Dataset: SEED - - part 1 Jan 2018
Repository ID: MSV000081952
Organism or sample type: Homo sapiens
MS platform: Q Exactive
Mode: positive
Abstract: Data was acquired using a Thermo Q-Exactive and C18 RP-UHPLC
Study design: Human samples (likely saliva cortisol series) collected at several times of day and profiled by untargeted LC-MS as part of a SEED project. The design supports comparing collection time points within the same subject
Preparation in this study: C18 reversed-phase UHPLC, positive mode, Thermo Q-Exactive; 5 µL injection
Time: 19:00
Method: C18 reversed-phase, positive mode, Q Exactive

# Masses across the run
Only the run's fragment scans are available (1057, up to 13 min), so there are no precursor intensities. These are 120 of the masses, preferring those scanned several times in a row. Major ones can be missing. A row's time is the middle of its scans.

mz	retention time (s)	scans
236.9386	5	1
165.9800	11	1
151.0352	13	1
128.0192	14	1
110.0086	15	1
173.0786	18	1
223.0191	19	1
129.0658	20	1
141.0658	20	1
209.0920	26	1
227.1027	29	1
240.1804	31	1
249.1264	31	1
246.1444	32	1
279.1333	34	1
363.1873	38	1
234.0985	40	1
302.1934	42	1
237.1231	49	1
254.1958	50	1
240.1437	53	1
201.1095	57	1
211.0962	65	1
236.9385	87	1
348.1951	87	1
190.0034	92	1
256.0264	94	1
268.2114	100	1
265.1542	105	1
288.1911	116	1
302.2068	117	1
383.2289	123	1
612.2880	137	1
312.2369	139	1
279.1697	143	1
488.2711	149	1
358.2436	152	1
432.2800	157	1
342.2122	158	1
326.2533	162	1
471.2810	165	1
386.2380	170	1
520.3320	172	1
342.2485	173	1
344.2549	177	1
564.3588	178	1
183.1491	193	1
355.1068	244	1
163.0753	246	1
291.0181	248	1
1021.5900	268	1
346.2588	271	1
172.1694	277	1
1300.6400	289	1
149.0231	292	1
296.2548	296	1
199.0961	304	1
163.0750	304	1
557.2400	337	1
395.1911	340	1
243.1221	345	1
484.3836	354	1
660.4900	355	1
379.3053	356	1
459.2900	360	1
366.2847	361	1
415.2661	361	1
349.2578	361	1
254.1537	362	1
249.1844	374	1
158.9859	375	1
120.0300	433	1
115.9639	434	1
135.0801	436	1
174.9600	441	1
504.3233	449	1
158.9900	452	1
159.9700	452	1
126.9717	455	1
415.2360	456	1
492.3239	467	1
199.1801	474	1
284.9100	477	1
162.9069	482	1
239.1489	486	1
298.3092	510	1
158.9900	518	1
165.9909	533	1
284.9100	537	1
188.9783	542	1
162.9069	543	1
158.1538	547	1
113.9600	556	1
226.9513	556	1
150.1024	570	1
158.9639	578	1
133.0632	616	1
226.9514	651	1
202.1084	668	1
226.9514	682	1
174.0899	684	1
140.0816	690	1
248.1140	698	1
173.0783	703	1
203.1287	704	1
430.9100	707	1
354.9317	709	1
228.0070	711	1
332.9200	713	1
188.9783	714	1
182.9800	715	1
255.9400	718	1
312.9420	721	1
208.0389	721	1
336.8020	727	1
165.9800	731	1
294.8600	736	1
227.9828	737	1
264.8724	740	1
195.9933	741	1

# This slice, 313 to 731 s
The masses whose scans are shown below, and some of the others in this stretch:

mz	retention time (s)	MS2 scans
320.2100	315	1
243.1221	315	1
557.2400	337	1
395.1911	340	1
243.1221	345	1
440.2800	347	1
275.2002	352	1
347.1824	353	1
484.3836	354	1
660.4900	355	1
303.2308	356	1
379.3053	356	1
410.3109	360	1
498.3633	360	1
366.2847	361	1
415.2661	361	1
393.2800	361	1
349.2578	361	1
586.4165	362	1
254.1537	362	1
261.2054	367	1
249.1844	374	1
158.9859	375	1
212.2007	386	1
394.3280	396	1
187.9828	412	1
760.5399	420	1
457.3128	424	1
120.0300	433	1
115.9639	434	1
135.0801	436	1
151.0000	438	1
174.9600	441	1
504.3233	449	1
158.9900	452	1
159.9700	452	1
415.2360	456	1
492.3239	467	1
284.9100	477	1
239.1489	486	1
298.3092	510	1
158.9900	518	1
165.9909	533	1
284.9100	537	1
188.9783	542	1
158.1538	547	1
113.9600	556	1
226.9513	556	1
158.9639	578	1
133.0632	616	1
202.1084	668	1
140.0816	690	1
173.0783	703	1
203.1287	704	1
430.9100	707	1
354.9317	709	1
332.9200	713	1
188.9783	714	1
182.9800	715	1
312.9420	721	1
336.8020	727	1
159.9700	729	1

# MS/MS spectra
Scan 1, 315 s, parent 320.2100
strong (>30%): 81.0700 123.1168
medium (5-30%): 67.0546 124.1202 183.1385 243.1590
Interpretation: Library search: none. Formula: undetermined. Small ions: 123.1168 C9H15+, 81.0700 C6H9+, 67.0546 C5H7+.

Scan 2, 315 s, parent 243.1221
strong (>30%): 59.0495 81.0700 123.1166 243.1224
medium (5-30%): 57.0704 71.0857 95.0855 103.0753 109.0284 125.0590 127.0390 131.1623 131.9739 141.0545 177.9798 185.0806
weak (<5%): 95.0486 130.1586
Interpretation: Assigned ions: 141.0545 C7H9O3+, 123.1166 C9H15+, 109.0284 C6H5O2+, 103.0753 C5H11O2+, 81.0700 C6H9+, 59.0495 C3H7O+. Best ion formula, uncertain: C12H19O5+.

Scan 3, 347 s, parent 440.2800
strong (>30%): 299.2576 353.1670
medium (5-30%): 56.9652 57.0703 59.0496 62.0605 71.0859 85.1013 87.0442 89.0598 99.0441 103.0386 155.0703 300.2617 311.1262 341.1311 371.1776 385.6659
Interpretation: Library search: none. Formula: undetermined. Small ions: 89.0598 C4H9O2+, 87.0442 C4H7O2+, 85.1013 C6H13+, 62.0605 C2H8NO+, 59.0496 C3H7O+.

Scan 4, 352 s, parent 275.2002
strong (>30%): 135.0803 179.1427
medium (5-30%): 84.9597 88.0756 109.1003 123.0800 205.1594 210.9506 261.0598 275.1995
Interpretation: Fragments: 179.1427 C12H19O+, 135.0803 C9H11O+, 123.0800 C8H11O+. Best ion formula, uncertain: C18H27O2+.

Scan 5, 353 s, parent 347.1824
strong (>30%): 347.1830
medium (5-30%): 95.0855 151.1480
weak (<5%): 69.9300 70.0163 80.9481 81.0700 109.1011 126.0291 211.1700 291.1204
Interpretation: Ion C18H28NaO5+, likely [M+Na]+ of C18H28O5; structure open. This ion alone may not settle the call.

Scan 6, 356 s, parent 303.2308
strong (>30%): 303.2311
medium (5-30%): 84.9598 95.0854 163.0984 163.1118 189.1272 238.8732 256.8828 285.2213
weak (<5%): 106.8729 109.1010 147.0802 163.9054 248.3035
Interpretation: Fragments: 285.2213 C20H29O+, 189.1272 C13H17O+, 163.1118 C11H15O+, 95.0854 C7H11+. Best ion formula, uncertain: C20H31O2+.

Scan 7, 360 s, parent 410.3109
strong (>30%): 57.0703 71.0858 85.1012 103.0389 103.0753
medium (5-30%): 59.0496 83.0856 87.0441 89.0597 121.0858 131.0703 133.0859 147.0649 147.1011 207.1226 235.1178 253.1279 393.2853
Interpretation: Fragment formulas: 103.0753 C5H11O2+, 103.0389 C4H7O3+, 85.1012 C6H13+. [M+NH4]+ of C20H40O7; probably 2-[2-[2-[2-(2-decoxyethoxy)ethoxy]ethoxy]ethoxy]acetic acid, CCCCCCCCCCOCCOCCOCCOCCOCC(=O)O or a near isomer. Class: Carboxylic acids and derivatives.

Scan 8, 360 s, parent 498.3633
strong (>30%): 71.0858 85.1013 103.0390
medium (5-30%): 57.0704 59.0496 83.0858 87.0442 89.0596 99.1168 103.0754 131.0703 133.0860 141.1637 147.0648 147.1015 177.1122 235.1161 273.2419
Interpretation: Assigned ions: 103.0390 C4H7O3+, 85.1013 C6H13+. Tentatively CCCCCCCCCCOCCOCCOCCOCCOCCOCCOCC(=O)O or a related isomer (C24H48O9, [M+NH4]+).

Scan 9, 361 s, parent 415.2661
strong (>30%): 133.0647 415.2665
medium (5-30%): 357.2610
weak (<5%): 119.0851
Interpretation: Appears at about the same time as scan 7, and together they fit one molecule, C20H40O7, as [M+NH4]+ there and [M+Na]+ here. Tentatively 2-[2-[2-[2-(2-decoxyethoxy)ethoxy]ethoxy]ethoxy]acetic acid, CCCCCCCCCCOCCOCCOCCOCCOCC(=O)O or a related isomer (C20H40O7, [M+Na]+). This ion alone may not settle the call.

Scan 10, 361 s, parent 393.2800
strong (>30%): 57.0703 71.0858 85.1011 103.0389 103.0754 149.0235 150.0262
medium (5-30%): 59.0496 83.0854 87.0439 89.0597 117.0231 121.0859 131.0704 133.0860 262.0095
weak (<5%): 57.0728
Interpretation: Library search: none. Formula: undetermined. Small ions: 103.0754 C5H11O2+, 103.0389 C4H7O3+, 85.1011 C6H13+, 71.0858 C5H11+, 57.0703 C4H9+.

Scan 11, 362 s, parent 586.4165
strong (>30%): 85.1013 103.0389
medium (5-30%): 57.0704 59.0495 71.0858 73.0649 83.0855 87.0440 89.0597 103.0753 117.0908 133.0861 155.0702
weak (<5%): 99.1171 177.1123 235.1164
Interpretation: Assigned ions: 103.0389 C4H7O3+, 85.1013 C6H13+, 71.0858 C5H11+. Tentatively CCCCCCCCCCOCCOCCOCCOCCOCCOCCOCCOCCOCC(=O)O or a related isomer (C28H56O11, [M+NH4]+). Class: Carboxylic acids and derivatives.

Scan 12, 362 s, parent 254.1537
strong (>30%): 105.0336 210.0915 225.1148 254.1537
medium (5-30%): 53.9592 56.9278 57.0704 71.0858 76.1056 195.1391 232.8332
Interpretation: Tentatively [4-(diethylamino)phenyl]-phenylmethanone, CCN(CC)c1ccc(C(=O)c2ccccc2)cc1 (C17H19NO, [M+H]+). Class: Benzene and substituted derivatives.
Ranked candidates for C17H19NO [M+H]+:
[4-(diethylamino)phenyl]-phenylmethanone, CCN(CC)c1ccc(C(=O)c2ccccc2)cc1 (0.55)
other (0.45)

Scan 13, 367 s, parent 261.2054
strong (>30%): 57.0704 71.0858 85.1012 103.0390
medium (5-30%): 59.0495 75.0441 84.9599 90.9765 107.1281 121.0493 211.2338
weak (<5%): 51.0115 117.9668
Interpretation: Peaks explained: 103.0390 C4H7O3+, 85.1012 C6H13+, 57.0704 C4H9+. Best ion formula, uncertain: C14H29O4+.

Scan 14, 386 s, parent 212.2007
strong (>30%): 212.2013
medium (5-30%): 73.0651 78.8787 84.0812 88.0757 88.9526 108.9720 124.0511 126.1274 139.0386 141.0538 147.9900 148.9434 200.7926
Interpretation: Assigned ions: 126.1274 C8H16N+, 88.0757 C4H10NO+, 84.0812 C5H10N+, 73.0651 C4H9O+. Best ion formula, uncertain: C13H26NO+.

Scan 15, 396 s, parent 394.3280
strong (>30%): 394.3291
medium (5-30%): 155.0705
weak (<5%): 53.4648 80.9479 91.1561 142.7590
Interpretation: Composition C22H45NNaO3+; not identified further. This ion alone may not settle the call.

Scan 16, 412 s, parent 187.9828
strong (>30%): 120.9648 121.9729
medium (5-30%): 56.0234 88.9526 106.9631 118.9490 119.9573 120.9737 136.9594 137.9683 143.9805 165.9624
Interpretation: Likely inorganic or metal-containing ion.

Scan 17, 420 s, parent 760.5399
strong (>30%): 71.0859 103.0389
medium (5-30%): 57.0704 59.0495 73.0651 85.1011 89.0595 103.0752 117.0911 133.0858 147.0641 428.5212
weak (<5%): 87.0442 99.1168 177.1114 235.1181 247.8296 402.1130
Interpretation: Fragments: 103.0389 C4H7O3+, 89.0595 C4H9O2+, 71.0859 C5H11+. Tentatively CCCCCCCCCCCCCOCCOCCOCCOCCOCCOCCOCCOCCOCCOCCOCCOCC(=O)O or a related isomer (C37H74O14, [M+NH4]+). Class: Carboxylic acids and derivatives.

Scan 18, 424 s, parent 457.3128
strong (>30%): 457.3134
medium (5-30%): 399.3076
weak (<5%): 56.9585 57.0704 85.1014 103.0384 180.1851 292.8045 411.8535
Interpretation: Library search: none. Formula: undetermined. Small ions: 103.0384 C4H7O3+, 85.1014 C6H13+, 57.0704 C4H9+.

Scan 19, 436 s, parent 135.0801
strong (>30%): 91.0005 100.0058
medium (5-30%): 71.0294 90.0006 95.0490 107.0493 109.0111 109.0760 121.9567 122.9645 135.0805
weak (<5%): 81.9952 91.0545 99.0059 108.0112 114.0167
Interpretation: Best ion formula, uncertain: C9H11O+. The call may need more than this one scan. Much of the strong signal is not assigned to this ion.

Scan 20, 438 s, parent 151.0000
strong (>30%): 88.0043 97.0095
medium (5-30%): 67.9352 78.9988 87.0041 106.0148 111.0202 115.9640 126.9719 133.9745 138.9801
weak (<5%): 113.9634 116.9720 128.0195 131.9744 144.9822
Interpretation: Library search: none. Formula: undetermined. Neutral losses: NH3 to 133.9745, H2O + NH3 to 115.9640.

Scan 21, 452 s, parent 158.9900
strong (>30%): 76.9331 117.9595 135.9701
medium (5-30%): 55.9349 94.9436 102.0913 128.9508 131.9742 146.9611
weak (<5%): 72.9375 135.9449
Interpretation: Likely inorganic or metal-containing ion.

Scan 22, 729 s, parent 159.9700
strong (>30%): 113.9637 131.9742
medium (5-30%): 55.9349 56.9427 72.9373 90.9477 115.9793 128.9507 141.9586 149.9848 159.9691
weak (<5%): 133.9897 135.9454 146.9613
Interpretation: Likely inorganic or metal-containing ion.

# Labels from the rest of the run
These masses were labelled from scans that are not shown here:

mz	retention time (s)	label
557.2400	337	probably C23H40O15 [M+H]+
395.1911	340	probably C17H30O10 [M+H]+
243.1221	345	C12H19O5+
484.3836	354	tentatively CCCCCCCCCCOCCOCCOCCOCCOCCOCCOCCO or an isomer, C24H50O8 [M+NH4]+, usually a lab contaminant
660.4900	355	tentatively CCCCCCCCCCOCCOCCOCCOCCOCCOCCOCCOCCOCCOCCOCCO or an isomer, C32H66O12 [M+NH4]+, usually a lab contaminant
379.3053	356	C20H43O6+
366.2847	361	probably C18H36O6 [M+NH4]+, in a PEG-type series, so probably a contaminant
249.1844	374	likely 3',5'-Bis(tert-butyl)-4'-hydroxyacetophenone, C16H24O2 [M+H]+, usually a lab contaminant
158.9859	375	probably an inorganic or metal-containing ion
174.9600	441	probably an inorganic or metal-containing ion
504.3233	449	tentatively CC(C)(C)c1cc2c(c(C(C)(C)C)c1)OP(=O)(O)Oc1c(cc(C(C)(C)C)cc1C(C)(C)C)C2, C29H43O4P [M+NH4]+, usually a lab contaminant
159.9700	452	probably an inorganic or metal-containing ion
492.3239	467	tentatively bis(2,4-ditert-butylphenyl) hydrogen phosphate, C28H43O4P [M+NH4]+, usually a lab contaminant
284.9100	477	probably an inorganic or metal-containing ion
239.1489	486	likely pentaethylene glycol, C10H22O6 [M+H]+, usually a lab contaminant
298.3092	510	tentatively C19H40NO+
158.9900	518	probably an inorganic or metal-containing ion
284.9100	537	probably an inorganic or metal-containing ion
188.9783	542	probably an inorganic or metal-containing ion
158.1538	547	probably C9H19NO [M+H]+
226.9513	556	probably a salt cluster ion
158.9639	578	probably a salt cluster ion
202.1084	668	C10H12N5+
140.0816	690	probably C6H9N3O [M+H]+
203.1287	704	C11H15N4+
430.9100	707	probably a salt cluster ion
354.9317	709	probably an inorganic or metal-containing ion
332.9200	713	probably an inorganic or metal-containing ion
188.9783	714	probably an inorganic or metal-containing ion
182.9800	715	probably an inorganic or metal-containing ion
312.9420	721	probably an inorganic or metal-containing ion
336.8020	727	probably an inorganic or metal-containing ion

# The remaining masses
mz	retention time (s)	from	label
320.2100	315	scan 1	unassigned
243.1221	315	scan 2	tentatively C12H19O5+
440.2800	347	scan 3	unassigned
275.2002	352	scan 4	tentatively C18H27O2+
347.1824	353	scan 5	probably C18H28O5 [M+Na]+
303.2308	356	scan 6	tentatively C20H31O2+
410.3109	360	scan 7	likely 2-[2-[2-[2-(2-decoxyethoxy)ethoxy]ethoxy]ethoxy]acetic acid or an isomer, C20H40O7 [M+NH4]+, usually a lab contaminant
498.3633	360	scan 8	tentatively CCCCCCCCCCOCCOCCOCCOCCOCCOCCOCC(=O)O or an isomer, C24H48O9 [M+NH4]+, usually a lab contaminant
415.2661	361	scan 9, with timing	probably [M+Na]+ of the molecule that gives 410.3109 (C20H40O7), usually a lab contaminant
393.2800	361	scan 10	unassigned
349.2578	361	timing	probably [M+H]+ of the molecule that gives 366.2847 (C18H36O6), in a PEG-type series, so probably a contaminant
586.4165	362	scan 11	tentatively CCCCCCCCCCOCCOCCOCCOCCOCCOCCOCCOCCOCC(=O)O or an isomer, C28H56O11 [M+NH4]+, usually a lab contaminant
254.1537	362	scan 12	tentatively [4-(diethylamino)phenyl]-phenylmethanone, C17H19NO [M+H]+, usually a lab contaminant
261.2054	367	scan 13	tentatively C14H29O4+
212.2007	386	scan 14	tentatively C13H26NO+
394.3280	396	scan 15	probably C22H45NNaO3+
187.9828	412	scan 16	probably an inorganic or metal-containing ion
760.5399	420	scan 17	tentatively CCCCCCCCCCCCCOCCOCCOCCOCCOCCOCCOCCOCCOCCOCCOCCOCC(=O)O or an isomer, C37H74O14 [M+NH4]+, usually a lab contaminant
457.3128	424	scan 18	unassigned
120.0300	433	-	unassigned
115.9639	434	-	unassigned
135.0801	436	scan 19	tentatively C9H11O+ (the spectrum may be mixed)
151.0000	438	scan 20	unassigned
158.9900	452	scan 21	probably an inorganic or metal-containing ion
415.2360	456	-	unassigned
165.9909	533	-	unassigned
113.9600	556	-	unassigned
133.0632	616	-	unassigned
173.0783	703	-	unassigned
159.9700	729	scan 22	probably an inorganic or metal-containing ion

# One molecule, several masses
- At 360 s, 2 masses probably come from one molecule, likely 2-[2-[2-[2-(2-decoxyethoxy)ethoxy]ethoxy]ethoxy]acetic acid or an isomer (C20H40O7), usually a lab contaminant: 410.3109 [M+NH4]+ and 415.2661 [M+Na]+.
- At 361 s, 2 masses probably come from one molecule, C18H36O6, in a PEG-type series, so probably a contaminant: 366.2847 [M+NH4]+ and 349.2578 [M+H]+.